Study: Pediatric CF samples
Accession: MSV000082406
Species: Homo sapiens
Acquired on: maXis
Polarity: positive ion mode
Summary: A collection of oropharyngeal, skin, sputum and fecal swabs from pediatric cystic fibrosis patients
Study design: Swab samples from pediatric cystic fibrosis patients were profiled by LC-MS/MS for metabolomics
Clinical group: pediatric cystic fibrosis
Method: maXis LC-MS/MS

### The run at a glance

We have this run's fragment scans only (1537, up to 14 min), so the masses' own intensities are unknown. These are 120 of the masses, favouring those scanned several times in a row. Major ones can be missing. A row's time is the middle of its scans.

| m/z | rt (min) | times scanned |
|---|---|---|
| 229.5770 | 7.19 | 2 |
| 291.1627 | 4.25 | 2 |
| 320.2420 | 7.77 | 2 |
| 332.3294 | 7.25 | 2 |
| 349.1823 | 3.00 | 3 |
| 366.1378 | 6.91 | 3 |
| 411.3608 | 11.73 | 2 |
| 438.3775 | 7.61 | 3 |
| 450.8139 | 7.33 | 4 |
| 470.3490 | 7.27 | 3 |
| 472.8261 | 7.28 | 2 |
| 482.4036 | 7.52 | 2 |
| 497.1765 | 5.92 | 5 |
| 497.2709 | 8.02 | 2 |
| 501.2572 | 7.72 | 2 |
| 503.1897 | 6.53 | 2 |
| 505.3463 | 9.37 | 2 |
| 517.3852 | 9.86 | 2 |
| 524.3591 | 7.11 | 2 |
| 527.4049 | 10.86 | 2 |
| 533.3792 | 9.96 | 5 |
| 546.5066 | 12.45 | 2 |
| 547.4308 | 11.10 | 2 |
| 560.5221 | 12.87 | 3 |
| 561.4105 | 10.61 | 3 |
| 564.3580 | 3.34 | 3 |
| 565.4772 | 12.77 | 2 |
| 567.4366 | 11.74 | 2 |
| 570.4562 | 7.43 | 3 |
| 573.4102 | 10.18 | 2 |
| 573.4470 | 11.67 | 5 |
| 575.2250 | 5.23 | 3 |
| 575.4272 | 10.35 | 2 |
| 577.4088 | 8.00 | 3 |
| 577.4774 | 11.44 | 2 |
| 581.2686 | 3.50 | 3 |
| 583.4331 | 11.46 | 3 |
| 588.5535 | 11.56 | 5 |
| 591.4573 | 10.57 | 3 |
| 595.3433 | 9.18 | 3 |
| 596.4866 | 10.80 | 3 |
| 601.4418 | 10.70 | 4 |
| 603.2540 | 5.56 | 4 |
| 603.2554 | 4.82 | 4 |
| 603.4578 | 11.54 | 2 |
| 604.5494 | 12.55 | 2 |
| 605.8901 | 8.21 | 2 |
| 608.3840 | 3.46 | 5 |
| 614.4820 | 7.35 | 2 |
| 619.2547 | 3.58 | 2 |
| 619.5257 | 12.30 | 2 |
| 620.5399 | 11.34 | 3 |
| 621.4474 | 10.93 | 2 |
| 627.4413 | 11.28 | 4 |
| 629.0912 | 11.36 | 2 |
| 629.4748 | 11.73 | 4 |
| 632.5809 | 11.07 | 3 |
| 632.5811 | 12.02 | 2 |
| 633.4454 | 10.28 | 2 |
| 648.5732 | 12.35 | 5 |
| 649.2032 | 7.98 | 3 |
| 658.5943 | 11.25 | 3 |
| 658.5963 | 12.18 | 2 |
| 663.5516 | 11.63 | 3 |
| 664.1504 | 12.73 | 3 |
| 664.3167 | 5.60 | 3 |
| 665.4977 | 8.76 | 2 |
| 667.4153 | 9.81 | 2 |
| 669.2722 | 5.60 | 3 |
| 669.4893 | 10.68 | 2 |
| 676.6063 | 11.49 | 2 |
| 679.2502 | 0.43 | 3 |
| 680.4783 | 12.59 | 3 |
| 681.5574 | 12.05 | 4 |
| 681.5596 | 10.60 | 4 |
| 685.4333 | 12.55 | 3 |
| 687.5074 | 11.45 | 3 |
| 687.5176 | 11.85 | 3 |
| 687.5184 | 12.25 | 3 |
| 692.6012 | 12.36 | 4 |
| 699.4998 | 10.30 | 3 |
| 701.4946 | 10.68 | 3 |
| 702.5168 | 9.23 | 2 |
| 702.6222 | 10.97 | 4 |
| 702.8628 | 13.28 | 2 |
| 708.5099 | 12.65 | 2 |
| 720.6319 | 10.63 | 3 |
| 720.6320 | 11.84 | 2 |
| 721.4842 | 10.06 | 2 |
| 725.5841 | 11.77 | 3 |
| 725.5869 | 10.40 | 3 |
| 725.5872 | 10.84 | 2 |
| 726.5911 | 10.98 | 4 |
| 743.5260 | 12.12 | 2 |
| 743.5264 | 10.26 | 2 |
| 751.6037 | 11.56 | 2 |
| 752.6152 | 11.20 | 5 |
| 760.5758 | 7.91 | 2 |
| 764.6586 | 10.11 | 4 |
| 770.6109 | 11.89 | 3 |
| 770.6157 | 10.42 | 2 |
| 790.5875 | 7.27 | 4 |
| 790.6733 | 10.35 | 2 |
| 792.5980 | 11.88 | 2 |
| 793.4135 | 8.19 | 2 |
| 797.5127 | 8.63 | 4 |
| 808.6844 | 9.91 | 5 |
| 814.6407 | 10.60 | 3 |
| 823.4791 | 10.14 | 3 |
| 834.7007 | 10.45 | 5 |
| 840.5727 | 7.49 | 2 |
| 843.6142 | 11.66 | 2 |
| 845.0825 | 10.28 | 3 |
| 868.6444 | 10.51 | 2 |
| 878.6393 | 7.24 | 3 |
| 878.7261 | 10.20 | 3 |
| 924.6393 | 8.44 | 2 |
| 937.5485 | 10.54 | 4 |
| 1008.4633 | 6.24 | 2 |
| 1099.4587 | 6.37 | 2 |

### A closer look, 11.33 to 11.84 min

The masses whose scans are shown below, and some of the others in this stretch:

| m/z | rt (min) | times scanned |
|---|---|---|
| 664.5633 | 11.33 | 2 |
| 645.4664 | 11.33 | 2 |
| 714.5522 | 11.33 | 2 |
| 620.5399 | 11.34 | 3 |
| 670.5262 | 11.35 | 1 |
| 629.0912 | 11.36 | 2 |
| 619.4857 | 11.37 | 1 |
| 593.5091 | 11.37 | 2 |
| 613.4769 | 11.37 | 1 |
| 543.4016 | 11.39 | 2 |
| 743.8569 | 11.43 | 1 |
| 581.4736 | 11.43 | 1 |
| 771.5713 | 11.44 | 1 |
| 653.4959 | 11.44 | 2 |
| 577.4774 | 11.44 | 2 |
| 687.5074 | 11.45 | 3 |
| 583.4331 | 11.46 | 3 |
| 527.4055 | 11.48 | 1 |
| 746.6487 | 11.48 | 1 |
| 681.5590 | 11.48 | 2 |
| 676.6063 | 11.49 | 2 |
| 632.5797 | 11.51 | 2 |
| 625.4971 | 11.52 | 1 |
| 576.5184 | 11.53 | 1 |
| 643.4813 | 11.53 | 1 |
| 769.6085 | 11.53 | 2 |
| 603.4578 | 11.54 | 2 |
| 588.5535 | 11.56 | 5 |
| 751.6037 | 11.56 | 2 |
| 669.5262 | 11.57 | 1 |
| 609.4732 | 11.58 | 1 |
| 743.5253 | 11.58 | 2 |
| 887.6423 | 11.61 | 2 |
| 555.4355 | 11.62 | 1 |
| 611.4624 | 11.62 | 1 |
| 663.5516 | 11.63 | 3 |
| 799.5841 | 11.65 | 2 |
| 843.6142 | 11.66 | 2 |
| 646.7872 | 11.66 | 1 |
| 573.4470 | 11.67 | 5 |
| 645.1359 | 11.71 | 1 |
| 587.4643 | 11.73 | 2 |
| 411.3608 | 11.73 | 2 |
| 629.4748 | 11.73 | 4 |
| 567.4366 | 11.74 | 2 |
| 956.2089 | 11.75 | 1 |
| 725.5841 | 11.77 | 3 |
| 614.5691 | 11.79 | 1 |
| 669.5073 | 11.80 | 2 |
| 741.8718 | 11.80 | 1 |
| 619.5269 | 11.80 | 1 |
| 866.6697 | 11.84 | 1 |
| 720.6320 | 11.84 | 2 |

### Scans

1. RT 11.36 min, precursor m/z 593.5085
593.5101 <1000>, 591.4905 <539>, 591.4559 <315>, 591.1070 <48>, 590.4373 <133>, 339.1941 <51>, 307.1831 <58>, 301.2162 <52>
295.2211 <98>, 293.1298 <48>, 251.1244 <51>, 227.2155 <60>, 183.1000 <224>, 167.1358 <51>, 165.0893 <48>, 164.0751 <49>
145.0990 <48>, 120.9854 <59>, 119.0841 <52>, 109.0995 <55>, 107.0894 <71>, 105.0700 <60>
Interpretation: Best ion formula, uncertain: C35H70NaO5+. Another ion of the same compound would help confirm this.

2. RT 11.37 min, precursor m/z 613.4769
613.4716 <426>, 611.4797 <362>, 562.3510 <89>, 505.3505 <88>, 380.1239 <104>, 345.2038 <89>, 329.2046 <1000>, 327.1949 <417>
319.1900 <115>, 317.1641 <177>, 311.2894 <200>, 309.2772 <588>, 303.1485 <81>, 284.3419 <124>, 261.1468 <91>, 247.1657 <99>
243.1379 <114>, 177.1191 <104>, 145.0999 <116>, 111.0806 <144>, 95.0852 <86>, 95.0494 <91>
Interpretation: Best ion formula, uncertain: C39H65O5+. This scan alone may not settle the call.

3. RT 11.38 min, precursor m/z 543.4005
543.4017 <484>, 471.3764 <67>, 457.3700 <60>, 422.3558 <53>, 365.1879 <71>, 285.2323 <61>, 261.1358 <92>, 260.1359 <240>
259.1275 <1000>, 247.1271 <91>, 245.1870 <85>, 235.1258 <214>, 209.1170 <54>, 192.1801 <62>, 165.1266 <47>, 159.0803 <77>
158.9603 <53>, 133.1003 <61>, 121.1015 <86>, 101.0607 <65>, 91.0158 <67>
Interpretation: Low-mass fragments fit 133.1003 C10H13+, 121.1015 C9H13+. No confident formula. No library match.

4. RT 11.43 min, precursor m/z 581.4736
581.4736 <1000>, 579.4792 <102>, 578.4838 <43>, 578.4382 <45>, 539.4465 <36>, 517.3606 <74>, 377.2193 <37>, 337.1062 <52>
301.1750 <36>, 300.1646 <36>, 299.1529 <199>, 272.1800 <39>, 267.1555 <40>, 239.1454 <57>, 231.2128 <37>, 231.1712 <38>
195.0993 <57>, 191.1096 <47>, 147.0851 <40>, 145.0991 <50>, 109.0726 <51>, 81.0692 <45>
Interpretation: Composition C33H66NaO6+; not identified further. Another ion of the same compound would help confirm this.

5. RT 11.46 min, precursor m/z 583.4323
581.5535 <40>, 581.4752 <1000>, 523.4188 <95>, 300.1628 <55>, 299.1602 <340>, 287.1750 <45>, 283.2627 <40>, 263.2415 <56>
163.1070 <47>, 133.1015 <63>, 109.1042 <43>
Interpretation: Best ion formula, uncertain: C35H60NaO5+. Another ion of the same compound would help confirm this. Some main peaks are unassigned, so the spectrum may be mixed.

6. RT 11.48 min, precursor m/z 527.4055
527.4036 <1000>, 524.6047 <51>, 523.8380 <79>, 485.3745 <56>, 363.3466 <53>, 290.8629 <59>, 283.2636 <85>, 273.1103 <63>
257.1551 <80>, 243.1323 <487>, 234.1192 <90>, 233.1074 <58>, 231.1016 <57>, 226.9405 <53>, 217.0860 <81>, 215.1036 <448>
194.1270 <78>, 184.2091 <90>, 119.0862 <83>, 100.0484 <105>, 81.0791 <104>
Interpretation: Best ion formula, uncertain: C29H55N2O6+. This scan alone may not settle the call.

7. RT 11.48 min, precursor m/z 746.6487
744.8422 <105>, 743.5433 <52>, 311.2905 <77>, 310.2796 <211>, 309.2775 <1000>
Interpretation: Tentative formulas, best first: C43H88NO8+, score 0.21. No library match.

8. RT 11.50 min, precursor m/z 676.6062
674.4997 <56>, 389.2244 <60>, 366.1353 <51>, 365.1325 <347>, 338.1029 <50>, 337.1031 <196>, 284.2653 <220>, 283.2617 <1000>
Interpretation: Likely CCCCCCCCCCCCCCCC(=O)OCCOCCOCCOCCOCCOCCCCCCCCCCCCC or a close isomer (C39H78O7, [M+NH4]+). Estimated probability 0.71.

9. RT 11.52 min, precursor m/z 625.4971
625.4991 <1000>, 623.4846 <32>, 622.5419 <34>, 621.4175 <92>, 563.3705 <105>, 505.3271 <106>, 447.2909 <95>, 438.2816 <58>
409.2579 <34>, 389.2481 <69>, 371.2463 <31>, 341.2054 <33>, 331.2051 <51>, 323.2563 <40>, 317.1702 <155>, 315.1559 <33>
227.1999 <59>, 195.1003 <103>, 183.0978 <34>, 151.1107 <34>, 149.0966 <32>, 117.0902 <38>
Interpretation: Best ion formula, uncertain: C35H70NaO7+. Another ion of the same compound would help confirm this.

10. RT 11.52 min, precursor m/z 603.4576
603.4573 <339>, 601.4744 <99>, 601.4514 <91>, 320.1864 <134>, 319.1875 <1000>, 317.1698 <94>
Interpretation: Best ion formula, uncertain: C35H64NaO6+. Estimated probability 0.56.
Candidates for C35H64O6 [M+Na]+, with the chance of each: Longifolicin, CCCCCCCCCCCCCCC(O)C1CCC(C(O)CCC(O)CCCCCCCC2=CC(C)OC2=O)O1 (0.04); Murisolin, CCCCCCCCCCCCC(O)C1CCC(C(O)CCCCCCCCCCC(O)CC2=CC(C)OC2=O)O1 (0.04); Corossoline, CCCCCCCCCCCCC(O)C1CCC(C(O)CCCCC(O)CCCCCCCC2=CC(C)OC2=O)O1 (0.03); not listed (0.89)

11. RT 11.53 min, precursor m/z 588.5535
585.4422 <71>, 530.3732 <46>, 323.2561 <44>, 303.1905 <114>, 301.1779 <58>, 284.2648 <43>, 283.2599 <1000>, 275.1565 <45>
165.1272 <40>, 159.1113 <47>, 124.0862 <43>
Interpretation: Best ion formula, uncertain: C35H74NO5+. This scan alone may not settle the call. Some main peaks are unassigned, so the spectrum may be mixed.

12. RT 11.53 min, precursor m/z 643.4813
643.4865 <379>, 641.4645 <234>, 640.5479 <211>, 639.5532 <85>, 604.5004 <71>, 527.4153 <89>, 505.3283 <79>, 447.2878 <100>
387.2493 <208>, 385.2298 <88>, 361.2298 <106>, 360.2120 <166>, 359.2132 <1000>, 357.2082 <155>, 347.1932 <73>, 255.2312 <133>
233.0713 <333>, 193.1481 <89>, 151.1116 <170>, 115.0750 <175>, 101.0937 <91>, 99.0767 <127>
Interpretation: Low-mass fragments fit 151.1116 C10H15O+, 115.0750 C6H11O2+. No confident formula. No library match.

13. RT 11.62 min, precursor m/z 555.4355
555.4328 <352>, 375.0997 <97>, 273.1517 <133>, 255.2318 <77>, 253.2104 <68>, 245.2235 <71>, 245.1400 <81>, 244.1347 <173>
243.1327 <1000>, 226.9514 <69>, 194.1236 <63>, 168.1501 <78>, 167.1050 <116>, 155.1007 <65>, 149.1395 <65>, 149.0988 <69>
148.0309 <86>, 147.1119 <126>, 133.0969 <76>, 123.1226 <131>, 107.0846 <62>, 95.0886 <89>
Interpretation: Best ion formula, uncertain: C31H59N2O6+. Estimated probability 0.64.
Candidates, with the chance of each: CCCCCCCCCCCCCCCC(=O)NC(CCC(=O)NC(CCCC)C(=O)O)C(=O)OC(C)(C)C as [M+H]+ (0.14); CCCCCCCCCCCCCCCC(=O)NC(CCC(=O)NCCCCCC(=O)O)C(=O)OC(C)(C)C as [M+H]+ (0.08); Malyngamide E, CCCCCCCC(C)CC(CC=CCCC(=O)NC(COC)C(O)C1=CC(C)C(O)C(C)(C)C1=O)OC as [M+NH4]+ (0.06); not listed (0.72)

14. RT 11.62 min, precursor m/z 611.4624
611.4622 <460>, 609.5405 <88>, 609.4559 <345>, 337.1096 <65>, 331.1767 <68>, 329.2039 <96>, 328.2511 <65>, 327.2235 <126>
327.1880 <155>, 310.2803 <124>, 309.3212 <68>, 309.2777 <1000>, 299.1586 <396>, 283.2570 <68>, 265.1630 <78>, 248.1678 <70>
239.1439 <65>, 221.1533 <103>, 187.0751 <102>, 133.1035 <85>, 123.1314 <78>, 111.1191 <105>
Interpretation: Best ion formula, uncertain: C37H64NaO5+. Another ion of the same compound would help confirm this.

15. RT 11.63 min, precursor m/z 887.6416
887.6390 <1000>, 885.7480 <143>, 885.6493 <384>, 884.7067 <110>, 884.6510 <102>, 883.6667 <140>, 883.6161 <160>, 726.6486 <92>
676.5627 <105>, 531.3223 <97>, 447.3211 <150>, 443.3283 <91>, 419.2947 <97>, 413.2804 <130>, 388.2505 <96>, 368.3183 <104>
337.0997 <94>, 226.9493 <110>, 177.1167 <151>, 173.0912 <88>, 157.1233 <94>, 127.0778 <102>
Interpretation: Low-mass fragments fit 173.0912 C7H13N2O3+. No confident formula. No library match.

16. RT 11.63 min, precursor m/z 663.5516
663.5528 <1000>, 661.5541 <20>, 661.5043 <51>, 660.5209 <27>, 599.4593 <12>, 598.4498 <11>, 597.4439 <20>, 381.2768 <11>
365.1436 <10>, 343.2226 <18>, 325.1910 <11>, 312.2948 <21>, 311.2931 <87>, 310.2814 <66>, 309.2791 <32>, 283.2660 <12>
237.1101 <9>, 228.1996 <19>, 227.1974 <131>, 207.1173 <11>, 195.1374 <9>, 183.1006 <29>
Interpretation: Best ion formula, uncertain: C41H75O6+. This scan alone may not settle the call.

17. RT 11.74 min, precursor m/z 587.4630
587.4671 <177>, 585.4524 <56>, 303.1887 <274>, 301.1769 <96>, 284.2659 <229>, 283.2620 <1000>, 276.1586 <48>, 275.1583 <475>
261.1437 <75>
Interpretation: Composition C37H63O5+; not identified further. This scan alone may not settle the call. Estimated probability 0.90.

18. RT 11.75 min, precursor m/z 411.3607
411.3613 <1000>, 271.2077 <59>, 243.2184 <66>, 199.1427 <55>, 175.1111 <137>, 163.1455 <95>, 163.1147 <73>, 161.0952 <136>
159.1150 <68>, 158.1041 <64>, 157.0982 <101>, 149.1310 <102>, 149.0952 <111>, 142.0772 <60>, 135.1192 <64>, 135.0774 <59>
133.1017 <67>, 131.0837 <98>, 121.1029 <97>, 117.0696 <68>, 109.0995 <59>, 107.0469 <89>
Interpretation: Composition C29H47O+; not identified further.

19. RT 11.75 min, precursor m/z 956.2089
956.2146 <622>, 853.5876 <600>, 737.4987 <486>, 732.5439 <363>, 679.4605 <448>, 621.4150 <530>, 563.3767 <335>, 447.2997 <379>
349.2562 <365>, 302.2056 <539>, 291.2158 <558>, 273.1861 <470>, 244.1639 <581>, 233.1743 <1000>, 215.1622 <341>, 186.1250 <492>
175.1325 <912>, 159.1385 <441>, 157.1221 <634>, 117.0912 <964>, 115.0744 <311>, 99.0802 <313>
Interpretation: Low-mass fragments fit 157.1221 C9H17O2+, 117.0912 C6H13O2+, 99.0802 C6H11O+. No confident formula. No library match.

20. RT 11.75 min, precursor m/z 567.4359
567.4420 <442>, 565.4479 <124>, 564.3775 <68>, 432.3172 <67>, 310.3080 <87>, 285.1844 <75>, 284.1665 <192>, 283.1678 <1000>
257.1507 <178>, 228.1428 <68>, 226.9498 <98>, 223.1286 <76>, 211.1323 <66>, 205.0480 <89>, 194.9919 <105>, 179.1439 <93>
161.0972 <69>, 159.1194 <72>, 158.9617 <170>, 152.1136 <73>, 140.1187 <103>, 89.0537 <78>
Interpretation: Best ion formula, uncertain: C37H59O4+. This scan alone may not settle the call. Estimated probability 0.58.

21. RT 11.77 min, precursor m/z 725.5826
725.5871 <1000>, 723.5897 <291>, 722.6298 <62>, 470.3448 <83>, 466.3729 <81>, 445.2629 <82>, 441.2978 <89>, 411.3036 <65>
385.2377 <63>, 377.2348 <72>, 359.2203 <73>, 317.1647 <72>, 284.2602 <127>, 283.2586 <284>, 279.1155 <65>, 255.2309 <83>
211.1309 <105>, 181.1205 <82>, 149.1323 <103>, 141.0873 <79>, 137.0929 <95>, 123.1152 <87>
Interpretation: Low-mass fragments fit 149.1323 C11H17+. No confident formula. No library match.

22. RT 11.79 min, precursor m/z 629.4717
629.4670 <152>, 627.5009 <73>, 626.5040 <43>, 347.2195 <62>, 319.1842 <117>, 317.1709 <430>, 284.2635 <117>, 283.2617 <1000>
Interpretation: Best ion formula, uncertain: C39H65O6+. This scan alone may not settle the call. Estimated probability 0.80.

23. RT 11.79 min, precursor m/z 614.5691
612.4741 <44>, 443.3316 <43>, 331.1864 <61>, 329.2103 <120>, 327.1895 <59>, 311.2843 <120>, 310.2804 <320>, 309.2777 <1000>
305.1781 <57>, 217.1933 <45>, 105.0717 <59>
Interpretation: Best ion formula, uncertain: C37H76NO5+.

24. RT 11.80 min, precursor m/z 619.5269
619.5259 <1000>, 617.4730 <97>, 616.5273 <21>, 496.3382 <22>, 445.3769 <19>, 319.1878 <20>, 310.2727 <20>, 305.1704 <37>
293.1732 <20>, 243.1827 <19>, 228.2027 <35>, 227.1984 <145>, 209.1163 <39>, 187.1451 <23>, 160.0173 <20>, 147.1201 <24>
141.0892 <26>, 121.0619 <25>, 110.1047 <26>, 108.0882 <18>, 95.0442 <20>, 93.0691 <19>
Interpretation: Best ion formula, uncertain: C39H71O5+. This scan alone may not settle the call.

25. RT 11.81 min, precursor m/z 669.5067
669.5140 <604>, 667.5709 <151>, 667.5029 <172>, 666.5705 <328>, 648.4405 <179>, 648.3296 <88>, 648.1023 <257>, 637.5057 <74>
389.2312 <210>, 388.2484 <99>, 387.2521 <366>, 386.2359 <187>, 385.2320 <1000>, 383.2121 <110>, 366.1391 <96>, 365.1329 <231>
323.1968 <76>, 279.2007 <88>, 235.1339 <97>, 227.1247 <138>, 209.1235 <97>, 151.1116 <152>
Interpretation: Low-mass fragments fit 151.1116 C10H15O+. No confident formula. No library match.

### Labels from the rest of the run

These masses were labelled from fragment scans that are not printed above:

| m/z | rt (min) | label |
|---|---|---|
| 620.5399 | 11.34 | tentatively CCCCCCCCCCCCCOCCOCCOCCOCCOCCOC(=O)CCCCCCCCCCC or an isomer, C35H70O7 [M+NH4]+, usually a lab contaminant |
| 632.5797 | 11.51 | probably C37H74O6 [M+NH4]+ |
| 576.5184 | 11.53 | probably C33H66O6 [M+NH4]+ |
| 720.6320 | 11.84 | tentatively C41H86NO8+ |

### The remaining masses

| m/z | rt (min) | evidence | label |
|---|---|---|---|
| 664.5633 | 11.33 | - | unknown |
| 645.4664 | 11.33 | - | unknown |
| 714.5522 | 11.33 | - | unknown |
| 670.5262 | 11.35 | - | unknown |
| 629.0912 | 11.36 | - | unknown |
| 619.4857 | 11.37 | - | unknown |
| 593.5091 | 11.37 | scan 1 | tentatively C35H70NaO5+ |
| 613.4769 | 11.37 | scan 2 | tentatively C39H65O5+ |
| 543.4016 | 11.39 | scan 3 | unknown |
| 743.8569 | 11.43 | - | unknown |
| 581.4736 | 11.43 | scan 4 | probably C33H66NaO6+ |
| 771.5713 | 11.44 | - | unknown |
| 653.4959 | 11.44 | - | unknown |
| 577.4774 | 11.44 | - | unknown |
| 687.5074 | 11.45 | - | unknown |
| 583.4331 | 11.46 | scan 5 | tentatively C35H60NaO5+ (the spectrum may be mixed) |
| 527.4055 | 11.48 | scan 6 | tentatively C29H55N2O6+ |
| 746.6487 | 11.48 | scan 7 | unknown |
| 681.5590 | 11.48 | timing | probably [M+Na]+ of the molecule that gives 676.6063 (C39H78O7), usually a lab contaminant |
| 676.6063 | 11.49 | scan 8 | likely CCCCCCCCCCCCCCCC(=O)OCCOCCOCCOCCOCCOCCCCCCCCCCCCC or an isomer, C39H78O7 [M+NH4]+, usually a lab contaminant |
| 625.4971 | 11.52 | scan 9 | tentatively C35H70NaO7+ |
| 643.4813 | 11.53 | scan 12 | unknown |
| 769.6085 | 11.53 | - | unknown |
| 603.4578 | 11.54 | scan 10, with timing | tentatively C35H64NaO6+, though it may just be [M+2Na-H]+ of the molecule that gives 576.5184 (C33H66O6) |
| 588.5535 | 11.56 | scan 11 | tentatively C35H74NO5+ (the spectrum may be mixed) |
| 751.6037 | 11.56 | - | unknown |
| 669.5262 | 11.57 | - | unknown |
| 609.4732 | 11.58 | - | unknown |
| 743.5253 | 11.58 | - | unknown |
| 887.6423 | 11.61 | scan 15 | unknown |
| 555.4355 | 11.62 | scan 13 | tentatively C31H59N2O6+ |
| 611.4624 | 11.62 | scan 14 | tentatively C37H64NaO5+ |
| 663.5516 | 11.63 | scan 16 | tentatively C41H75O6+ |
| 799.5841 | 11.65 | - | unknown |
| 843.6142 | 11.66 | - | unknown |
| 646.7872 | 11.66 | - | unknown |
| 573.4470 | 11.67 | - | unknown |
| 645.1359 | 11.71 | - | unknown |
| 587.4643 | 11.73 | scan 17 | probably C37H63O5+ |
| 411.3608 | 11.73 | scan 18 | probably C29H47O+ |
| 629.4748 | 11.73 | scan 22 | tentatively C39H65O6+ |
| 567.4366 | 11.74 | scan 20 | tentatively C37H59O4+ |
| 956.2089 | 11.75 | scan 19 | unknown |
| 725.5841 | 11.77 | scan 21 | unknown |
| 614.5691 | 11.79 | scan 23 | tentatively C37H76NO5+ |
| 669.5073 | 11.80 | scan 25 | unknown |
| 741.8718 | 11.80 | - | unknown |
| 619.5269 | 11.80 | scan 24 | tentatively C39H71O5+ |
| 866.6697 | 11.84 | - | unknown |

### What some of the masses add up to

- At 11.49 min, 2 masses probably come from one molecule, likely CCCCCCCCCCCCCCCC(=O)OCCOCCOCCOCCOCCOCCCCCCCCCCCCC or an isomer (C39H78O7), usually a lab contaminant: 676.6063 [M+NH4]+ and 681.5590 [M+Na]+.